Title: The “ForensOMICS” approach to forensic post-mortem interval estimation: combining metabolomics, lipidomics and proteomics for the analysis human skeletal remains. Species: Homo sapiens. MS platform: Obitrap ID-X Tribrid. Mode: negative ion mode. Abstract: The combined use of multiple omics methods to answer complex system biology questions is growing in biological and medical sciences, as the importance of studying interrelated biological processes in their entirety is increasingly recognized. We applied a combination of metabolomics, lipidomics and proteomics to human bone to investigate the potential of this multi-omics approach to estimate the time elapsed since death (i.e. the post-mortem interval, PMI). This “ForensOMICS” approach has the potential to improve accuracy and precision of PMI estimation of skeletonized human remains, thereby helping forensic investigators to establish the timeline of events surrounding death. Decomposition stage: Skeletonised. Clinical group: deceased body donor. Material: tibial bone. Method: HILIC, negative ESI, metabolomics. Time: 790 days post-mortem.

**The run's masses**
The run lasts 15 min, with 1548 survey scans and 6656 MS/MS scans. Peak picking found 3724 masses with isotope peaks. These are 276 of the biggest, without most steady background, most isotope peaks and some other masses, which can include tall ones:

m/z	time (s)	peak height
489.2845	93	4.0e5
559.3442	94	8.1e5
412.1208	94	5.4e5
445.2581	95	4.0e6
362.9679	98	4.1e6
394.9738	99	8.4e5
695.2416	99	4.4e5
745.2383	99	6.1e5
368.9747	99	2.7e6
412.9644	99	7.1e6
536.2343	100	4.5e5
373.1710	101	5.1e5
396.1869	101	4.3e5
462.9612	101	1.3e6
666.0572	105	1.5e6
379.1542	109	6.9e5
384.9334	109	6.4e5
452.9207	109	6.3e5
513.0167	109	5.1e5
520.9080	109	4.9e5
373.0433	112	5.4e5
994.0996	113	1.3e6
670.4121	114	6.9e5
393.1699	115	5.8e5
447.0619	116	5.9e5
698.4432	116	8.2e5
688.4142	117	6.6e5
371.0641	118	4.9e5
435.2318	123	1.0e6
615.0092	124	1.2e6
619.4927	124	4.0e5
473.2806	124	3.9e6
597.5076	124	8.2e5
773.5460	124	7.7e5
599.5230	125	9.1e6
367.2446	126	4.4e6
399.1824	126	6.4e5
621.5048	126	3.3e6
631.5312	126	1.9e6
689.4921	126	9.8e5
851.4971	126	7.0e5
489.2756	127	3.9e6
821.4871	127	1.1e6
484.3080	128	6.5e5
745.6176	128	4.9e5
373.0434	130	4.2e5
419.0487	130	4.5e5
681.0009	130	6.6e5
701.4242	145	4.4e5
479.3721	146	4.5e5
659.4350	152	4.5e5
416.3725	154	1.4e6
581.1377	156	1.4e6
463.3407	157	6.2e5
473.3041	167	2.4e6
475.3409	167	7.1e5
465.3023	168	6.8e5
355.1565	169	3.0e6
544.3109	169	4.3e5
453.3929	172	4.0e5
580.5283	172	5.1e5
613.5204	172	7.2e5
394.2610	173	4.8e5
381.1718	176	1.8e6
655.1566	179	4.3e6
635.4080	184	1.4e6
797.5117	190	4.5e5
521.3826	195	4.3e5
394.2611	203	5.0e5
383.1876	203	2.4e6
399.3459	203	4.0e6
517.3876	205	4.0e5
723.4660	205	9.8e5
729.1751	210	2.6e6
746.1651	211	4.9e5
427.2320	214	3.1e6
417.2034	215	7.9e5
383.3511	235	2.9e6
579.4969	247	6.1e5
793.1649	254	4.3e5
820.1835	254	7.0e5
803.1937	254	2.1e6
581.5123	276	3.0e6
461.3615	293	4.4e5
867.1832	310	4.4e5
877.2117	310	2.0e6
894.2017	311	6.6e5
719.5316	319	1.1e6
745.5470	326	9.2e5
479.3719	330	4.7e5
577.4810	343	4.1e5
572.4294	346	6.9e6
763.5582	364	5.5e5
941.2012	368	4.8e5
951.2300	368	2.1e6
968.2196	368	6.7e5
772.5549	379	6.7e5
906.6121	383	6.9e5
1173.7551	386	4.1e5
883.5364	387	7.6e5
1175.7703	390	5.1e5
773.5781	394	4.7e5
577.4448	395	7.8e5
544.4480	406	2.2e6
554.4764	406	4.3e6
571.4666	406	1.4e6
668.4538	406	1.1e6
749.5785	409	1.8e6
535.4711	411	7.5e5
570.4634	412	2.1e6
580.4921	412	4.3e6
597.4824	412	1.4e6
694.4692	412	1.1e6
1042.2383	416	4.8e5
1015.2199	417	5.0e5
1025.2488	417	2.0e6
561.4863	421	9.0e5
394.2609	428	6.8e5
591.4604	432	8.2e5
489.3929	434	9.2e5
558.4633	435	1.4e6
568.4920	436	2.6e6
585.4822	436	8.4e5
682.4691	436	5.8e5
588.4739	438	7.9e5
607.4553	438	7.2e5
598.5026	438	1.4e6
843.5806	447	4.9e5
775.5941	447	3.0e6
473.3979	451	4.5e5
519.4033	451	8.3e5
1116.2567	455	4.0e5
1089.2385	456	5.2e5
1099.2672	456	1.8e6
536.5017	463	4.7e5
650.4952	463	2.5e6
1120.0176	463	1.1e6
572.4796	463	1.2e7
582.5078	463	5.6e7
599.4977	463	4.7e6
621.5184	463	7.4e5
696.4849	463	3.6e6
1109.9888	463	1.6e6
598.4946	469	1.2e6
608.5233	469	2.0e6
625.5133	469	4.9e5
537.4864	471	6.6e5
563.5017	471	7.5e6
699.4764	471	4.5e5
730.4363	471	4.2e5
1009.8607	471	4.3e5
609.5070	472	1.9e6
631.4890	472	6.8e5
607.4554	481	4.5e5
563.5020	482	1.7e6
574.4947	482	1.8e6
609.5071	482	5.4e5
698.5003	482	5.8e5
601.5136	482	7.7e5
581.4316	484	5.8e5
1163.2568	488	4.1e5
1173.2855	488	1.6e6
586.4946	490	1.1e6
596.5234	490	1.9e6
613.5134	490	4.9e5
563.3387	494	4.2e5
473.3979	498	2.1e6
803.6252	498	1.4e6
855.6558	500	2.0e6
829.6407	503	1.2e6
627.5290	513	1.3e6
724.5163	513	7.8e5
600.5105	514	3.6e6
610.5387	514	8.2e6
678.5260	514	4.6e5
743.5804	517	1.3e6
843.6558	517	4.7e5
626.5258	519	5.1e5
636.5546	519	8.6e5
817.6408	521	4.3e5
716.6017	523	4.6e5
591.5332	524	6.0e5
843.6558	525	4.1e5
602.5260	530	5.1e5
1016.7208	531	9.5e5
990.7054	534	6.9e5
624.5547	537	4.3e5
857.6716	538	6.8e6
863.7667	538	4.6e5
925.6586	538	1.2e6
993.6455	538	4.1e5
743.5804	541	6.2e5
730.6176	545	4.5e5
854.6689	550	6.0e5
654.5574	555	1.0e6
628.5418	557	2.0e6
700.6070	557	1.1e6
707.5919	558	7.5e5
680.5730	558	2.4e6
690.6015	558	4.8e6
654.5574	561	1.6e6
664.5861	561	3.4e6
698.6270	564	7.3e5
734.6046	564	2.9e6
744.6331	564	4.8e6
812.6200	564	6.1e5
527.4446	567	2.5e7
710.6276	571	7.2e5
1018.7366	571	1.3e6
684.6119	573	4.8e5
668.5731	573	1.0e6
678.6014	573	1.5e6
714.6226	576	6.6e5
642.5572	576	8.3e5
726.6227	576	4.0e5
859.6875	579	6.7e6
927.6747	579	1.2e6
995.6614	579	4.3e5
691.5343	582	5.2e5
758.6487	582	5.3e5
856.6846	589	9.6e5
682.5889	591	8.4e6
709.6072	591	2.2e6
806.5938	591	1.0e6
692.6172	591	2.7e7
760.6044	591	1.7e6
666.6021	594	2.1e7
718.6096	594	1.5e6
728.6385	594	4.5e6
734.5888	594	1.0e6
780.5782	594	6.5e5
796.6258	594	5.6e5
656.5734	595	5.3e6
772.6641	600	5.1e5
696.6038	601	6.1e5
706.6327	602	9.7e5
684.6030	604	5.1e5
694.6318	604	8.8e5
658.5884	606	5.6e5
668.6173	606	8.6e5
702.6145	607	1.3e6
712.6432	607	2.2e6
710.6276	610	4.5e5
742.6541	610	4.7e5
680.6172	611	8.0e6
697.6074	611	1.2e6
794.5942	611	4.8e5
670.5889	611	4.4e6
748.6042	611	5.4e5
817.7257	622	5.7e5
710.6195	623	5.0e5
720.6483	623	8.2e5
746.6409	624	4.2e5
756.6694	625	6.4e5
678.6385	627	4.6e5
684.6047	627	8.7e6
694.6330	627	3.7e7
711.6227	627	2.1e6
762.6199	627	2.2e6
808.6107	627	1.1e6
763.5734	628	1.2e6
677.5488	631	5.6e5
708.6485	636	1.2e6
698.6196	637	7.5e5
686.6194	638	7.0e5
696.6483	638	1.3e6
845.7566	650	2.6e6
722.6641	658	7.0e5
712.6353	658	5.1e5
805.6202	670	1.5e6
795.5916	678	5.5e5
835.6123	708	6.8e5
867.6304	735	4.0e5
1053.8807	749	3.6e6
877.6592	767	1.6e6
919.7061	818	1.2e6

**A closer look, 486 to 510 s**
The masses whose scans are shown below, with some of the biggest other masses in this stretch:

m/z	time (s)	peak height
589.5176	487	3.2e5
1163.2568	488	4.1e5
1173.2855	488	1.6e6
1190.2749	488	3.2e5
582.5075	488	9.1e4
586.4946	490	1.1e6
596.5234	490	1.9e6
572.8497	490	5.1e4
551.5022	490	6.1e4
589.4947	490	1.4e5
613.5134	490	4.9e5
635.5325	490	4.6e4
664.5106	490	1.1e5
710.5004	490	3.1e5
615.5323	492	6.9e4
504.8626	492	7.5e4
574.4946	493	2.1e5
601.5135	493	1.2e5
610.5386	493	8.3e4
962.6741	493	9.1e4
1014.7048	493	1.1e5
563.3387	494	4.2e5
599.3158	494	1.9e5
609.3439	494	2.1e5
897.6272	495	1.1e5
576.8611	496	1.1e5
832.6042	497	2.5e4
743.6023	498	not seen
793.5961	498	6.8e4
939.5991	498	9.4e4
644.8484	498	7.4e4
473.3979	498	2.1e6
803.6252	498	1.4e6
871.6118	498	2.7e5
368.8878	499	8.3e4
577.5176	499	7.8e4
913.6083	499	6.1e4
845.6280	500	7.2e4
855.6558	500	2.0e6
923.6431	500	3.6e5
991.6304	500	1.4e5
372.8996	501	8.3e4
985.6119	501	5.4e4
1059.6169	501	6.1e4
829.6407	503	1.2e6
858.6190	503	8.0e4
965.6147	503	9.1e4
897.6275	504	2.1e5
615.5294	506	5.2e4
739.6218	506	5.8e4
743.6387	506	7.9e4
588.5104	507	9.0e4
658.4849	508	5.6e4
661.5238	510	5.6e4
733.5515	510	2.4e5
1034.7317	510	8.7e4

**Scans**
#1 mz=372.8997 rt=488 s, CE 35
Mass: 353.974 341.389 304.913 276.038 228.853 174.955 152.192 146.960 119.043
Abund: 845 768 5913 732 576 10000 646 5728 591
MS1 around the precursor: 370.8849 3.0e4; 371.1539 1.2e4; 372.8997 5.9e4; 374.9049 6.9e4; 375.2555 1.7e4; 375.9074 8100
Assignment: Likely inorganic or metal-containing ion. Estimated probability 0.80.

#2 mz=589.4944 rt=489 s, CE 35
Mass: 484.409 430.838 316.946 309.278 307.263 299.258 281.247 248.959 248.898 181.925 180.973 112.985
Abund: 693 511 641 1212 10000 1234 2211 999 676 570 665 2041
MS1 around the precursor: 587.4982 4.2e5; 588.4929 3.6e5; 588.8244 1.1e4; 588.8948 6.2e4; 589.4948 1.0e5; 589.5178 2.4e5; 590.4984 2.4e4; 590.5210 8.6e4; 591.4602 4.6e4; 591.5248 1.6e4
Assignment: Ranked ion formulas (unconfirmed): C34H70O5P-, score 0.18. The spectrum may be mixed.

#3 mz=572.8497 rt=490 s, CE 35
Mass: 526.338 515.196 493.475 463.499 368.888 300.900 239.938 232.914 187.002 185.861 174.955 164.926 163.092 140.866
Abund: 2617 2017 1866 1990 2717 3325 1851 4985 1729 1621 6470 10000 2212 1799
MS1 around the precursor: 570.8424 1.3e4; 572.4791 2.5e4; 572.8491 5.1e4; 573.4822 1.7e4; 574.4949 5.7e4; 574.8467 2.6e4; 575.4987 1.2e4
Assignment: Likely inorganic or metal-containing ion. Estimated probability 0.80.

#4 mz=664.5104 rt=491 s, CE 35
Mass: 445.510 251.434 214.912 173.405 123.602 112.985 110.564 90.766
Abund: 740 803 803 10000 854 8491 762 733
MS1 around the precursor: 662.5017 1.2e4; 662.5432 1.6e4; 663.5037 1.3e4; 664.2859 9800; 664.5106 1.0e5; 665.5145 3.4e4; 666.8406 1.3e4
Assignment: Tentative composition C37H71NNaO7-. This ion alone may not settle the call. Some main peaks are unassigned, so the spectrum may be mixed.

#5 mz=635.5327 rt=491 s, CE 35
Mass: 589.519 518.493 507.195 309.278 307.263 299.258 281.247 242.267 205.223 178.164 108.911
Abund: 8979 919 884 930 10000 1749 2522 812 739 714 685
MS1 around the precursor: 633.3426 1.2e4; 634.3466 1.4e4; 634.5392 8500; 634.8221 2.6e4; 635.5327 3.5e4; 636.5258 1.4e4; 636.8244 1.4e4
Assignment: Ranked ion formulas (unconfirmed): C38H71N2O5-, score 0.20.

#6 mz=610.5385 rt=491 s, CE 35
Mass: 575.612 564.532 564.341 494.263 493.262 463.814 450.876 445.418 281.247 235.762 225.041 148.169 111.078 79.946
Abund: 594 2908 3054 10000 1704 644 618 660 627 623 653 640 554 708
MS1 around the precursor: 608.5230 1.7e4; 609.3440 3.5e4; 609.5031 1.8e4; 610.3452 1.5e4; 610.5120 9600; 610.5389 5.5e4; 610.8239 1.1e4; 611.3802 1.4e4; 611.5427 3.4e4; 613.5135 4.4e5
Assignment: Tentative composition C37H72NO5-. This scan alone may not settle the call. Some main peaks are unassigned, so the spectrum may be mixed.

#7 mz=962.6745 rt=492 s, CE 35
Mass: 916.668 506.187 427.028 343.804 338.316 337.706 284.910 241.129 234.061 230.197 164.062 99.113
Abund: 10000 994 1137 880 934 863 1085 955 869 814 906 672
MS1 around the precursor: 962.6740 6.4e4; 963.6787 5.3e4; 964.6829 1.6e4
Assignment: Tentative composition C51H96NO15-. This scan alone may not settle the call. Estimated probability 0.74.
Assigned peaks:
  916.668 C50H94NO13- loss of CH2O2
  241.129 C9H21O7-
  234.061 C8H12NO7-

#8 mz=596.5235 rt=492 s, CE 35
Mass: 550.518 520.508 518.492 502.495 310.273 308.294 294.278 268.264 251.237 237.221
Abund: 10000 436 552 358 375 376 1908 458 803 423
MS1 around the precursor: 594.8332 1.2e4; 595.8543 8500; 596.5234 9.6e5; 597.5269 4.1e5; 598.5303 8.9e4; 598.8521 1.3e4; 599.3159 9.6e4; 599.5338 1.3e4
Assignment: Appears at about the same time as scan 6, and together they fit one molecule, C35H69NO3, as [M+CH3COO]- there and [M+HCOO]- here. Level 3: C35H69NO3 | [M+HCOO]- | Cer 35:1;O2 or isomer. Sum composition; the individual chains are not resolved.
Assigned peaks:
  550.518 C35H68NO3- loss of CH2O2
  502.495 C34H64NO- loss of C2H6O4
  294.278 C19H36NO-
  268.264 C17H34NO-
  251.237 C17H31O-
  237.221 C16H29O-

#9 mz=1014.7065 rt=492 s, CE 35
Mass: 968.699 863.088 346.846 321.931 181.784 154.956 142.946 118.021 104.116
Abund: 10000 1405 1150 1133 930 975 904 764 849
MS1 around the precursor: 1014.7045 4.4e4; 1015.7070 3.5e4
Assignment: Tentative composition C59H101NO10P-. This scan alone may not settle the call. Estimated probability 0.72.
Assigned peaks:
  968.699 C58H99NO8P- loss of CH2O2

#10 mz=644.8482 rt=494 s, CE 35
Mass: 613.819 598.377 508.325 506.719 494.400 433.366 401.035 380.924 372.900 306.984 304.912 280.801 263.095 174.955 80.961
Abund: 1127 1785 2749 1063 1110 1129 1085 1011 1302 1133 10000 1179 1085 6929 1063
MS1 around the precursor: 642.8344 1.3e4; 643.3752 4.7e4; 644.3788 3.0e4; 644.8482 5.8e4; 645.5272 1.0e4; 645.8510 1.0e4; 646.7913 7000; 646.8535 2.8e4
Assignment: Likely inorganic or metal-containing ion. Estimated probability 0.80.

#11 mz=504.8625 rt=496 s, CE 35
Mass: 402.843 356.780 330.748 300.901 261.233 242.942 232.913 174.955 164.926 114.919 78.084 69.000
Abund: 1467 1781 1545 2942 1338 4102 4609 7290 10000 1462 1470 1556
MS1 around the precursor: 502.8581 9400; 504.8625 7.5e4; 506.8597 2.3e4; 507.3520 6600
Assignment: Likely inorganic or metal-containing ion. Estimated probability 0.80.

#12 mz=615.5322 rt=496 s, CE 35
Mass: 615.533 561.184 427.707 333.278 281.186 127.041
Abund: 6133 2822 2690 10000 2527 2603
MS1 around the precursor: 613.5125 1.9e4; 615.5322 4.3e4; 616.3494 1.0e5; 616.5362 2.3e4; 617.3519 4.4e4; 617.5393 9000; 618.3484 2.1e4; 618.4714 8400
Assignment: Likely formula C40H72O4 ([M-H]-, ion C40H71O4-). Estimated probability 0.72.
Candidates for C40H72O4 [M-H]-, with the chance of each:
  CCC=CCC=CCC=CCCCCCCCCCCCC(=O)OC(CCCCCCCCCCCCCCC)CC(=O)O: 0.18
  CCC=CCC=CCC=CCCCCCCCCCCCC(=O)OC(CCCCCCCCC)CCCCCCCC(=O)O: 0.07
  CCC=CCC=CCC=CCCCCCCCCCCCC(=O)OC(CCCCCCC)CCCCCCCCCC(=O)O: 0.07
  CCC=CCC=CCC=CCCCCCCCCCCCC(=O)OC(CCCCCCCCCC)CCCCCCC(=O)O: 0.06
  CCC=CCC=CCC=CCCCCCCCCCCCC(=O)OC(CCCCC)CCCCCCCCCCCC(=O)O: 0.05
  none of these: 0.57
Assigned peaks:
  615.533 C40H71O4- precursor
  333.278 C22H37O2-
  127.041 C6H7O3-

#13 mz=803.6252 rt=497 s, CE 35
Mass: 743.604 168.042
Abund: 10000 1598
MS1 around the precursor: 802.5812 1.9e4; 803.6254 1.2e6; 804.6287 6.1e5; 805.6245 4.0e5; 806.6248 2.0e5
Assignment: Lipid SM 38:1;O2 (C43H87N2O6P, [M+HCOO]-); chains and positions are not fixed. Estimated probability 0.99.
Assigned peaks:
  743.604 C42H84N2O6P- loss of C2H4O2
  168.042 C4H11NO4P-

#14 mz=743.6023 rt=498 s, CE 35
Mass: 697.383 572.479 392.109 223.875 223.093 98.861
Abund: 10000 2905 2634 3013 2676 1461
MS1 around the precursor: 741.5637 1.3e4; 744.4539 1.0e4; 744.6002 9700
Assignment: Tentative composition C42H84N2O6P-. This ion alone may not settle the call. Some main peaks are unassigned, so the spectrum may be mixed.

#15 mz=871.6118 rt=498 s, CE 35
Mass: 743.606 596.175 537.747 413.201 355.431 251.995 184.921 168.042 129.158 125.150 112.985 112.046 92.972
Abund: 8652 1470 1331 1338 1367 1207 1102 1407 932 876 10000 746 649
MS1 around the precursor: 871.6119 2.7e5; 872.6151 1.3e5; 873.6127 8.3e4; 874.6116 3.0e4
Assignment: Appears at about the same time as scan 13, and the two masses fit one molecule, C43H87N2O6P, as [M+HCOO]- there and [M+HCOO+HCOONa]- here. That would make the ion C45H89N2NaO10P-.
Assigned peaks:
  112.985 C2H2NaO4-

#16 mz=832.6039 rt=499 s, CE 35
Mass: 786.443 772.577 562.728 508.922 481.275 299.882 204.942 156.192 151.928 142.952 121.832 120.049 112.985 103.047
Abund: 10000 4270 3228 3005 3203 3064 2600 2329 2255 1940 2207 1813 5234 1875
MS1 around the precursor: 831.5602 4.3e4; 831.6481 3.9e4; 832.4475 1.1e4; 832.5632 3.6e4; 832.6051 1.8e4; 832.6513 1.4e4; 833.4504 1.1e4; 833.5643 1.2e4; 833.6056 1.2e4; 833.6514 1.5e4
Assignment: The ion is C45H87NO10P-. This scan alone may not settle the call. Some main peaks are unassigned, so the spectrum may be mixed. The spectrum may be mixed.

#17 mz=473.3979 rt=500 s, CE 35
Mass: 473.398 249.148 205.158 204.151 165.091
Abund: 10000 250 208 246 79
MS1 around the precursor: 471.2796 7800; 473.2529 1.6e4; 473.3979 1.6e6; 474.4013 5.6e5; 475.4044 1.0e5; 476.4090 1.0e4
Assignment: Likely formula C31H54O3 ([M-H]-, ion C31H53O3-). Estimated probability 0.99. Likely class: Benzene and substituted derivatives.
Candidates for C31H54O3 [M-H]-, with the chance of each:
  hexadecyl 3,5-ditert-butyl-4-hydroxybenzoate, CCCCCCCCCCCCCCCCOC(=O)c1cc(C(C)(C)C)c(O)c(C(C)(C)C)c1: 0.46
  hexadecyl 3,5-dibutyl-4-hydroxybenzoate, CCCCCCCCCCCCCCCCOC(=O)c1cc(CCCC)c(O)c(CCCC)c1: 0.12
  hexadecyl 4-hydroxy-3,5-bis(2-methylpropyl)benzoate, CCCCCCCCCCCCCCCCOC(=O)c1cc(CC(C)C)c(O)c(CC(C)C)c1: 0.04
  none of these: 0.38
Assigned peaks:
  473.398 C31H53O3- precursor
  249.148 C15H21O3-
  205.158 C14H21O-
  165.091 C10H13O2-

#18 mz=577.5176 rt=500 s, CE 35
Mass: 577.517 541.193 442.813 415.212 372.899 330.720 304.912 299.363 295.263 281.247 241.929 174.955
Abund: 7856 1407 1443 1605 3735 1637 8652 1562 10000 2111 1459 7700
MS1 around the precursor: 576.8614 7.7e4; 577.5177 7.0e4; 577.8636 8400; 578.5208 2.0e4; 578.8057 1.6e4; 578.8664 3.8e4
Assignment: Tentative composition C37H69O4-. Some main peaks are unassigned, so the spectrum may be mixed.

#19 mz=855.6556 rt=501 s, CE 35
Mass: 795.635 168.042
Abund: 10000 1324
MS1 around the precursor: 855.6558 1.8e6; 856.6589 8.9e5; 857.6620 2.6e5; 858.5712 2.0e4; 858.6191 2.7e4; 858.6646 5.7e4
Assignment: Likely formula C47H91N2O6P ([M+HCOO]-, ion C48H92N2O8P-). Estimated probability 0.99. Likely class: Sphingolipids.
Assigned peaks:
  795.635 C46H88N2O6P- loss of C2H4O2
  168.042 C4H11NO4P-

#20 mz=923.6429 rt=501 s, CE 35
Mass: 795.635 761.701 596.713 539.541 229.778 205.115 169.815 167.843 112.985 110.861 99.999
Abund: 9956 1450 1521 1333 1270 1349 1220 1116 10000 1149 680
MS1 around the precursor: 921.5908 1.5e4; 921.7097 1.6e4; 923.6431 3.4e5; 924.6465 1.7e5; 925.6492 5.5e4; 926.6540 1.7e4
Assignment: Elutes with scan 19, and the two masses fit one molecule, C47H91N2O6P, as [M+HCOO]- there and [M+HCOO+HCOONa]- here. So this ion is probably C49H93N2NaO10P-.
Assigned peaks:
  112.985 C2H2NaO4-

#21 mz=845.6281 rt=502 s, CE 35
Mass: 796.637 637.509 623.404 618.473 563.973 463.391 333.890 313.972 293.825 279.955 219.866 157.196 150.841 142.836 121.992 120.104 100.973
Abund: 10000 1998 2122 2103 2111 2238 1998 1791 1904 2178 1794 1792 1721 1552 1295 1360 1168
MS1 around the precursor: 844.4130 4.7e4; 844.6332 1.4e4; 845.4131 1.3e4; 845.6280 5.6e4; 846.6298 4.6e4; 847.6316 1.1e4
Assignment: Appears at about the same time as scan 19, and together they fit one molecule, C47H91N2O6P, as [M+HCOO]- there and [M+Cl]- here. Without that clue: Unassigned.

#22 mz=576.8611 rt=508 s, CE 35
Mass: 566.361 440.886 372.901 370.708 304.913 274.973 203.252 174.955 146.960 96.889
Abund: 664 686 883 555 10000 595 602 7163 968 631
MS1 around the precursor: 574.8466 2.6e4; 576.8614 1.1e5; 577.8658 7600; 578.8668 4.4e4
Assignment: Likely inorganic or metal-containing ion. Estimated probability 0.80.

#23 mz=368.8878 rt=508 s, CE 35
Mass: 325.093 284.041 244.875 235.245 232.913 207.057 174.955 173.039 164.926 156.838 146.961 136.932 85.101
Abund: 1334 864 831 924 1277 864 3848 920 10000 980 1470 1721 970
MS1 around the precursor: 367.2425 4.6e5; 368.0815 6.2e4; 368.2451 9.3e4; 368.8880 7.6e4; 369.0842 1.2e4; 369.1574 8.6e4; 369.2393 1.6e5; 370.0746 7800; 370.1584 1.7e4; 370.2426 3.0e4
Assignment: Likely inorganic or metal-containing ion. Estimated probability 0.80. The spectrum may be mixed.

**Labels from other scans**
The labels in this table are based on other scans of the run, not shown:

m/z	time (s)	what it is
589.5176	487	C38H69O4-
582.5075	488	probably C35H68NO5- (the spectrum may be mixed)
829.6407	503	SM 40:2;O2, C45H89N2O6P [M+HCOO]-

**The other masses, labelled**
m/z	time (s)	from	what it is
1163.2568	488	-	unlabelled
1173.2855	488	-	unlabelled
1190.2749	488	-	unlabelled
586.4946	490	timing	probably [M+Cl]- of the molecule that gives 596.5234 (tentatively Cer 35:1;O2 or an isomer)
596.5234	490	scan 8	tentatively Cer 35:1;O2 or an isomer, C35H69NO3 [M+HCOO]-
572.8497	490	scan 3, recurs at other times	probably an inorganic or metal-containing ion (perhaps background, or a peak's tail)
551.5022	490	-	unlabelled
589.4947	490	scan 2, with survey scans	probably an isotope peak of 586.4946
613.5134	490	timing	probably [M+NO3]- of the molecule that gives 596.5234 (tentatively Cer 35:1;O2 or an isomer)
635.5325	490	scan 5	unlabelled
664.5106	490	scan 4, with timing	probably [M+HCOO+HCOONa]- of the molecule that gives 596.5234 (tentatively Cer 35:1;O2 or an isomer)
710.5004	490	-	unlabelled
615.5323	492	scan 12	probably C40H72O4 [M-H]-
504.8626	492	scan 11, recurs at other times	probably an inorganic or metal-containing ion (perhaps background, or a peak's tail)
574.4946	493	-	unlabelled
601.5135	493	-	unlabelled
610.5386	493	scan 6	tentatively C37H72NO5- (the spectrum may be mixed)
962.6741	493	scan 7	tentatively C51H96NO15-
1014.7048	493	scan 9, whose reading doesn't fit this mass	unlabelled
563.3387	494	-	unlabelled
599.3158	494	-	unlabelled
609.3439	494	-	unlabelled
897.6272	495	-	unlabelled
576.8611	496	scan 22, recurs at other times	probably an inorganic or metal-containing ion (perhaps background, or a peak's tail)
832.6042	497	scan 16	probably C45H87NO10P- (the spectrum may be mixed)
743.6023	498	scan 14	tentatively C42H84N2O6P- (the spectrum may be mixed) (not in the survey scan, so doubtful)
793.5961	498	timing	probably [M+Cl]- of the molecule that gives 803.6252 (SM 38:1;O2)
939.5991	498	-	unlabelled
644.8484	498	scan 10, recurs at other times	probably an inorganic or metal-containing ion (perhaps background, or a peak's tail)
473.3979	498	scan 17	probably C31H54O3 [M-H]-
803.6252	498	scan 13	SM 38:1;O2, C43H87N2O6P [M+HCOO]-
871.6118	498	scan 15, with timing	probably [M+HCOO+HCOONa]- of the molecule that gives 803.6252 (SM 38:1;O2)
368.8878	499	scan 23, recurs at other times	probably an inorganic or metal-containing ion (perhaps background, or a peak's tail)
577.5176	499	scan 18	tentatively C37H69O4- (the spectrum may be mixed)
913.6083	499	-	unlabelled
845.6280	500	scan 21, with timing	probably [M+Cl]- of the molecule that gives 855.6558 (C47H91N2O6P)
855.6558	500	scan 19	probably C47H91N2O6P [M+HCOO]-
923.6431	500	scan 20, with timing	probably [M+HCOO+HCOONa]- of the molecule that gives 855.6558 (C47H91N2O6P)
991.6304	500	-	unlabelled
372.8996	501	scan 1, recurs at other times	probably an inorganic or metal-containing ion (perhaps background, or a peak's tail)
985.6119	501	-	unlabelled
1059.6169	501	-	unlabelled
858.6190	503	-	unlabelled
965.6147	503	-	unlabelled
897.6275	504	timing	probably [M+HCOO+HCOONa]- of the molecule that gives 829.6407 (SM 40:2;O2)
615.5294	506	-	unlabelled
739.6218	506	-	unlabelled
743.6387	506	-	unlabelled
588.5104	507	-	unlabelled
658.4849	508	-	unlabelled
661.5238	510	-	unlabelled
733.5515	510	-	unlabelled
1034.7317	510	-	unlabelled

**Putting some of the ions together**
- At 490 s, 4 masses probably come from one molecule, tentatively Cer 35:1;O2 or an isomer (C35H69NO3): 596.5234 [M+HCOO]-, 586.4946 [M+Cl]-, 613.5134 [M+NO3]- and 664.5106 [M+HCOO+HCOONa]-.
- At 498 s, 3 masses probably come from one molecule, SM 38:1;O2 (C43H87N2O6P): 803.6252 [M+HCOO]-, 793.5961 [M+Cl]- and 871.6118 [M+HCOO+HCOONa]-.
- At 500 s, 3 masses probably come from one molecule, C47H91N2O6P: 855.6558 [M+HCOO]-, 845.6280 [M+Cl]- and 923.6431 [M+HCOO+HCOONa]-.
- At 503 s, 2 masses probably come from one molecule, SM 40:2;O2 (C45H89N2O6P): 829.6407 [M+HCOO]- and 897.6275 [M+HCOO+HCOONa]-.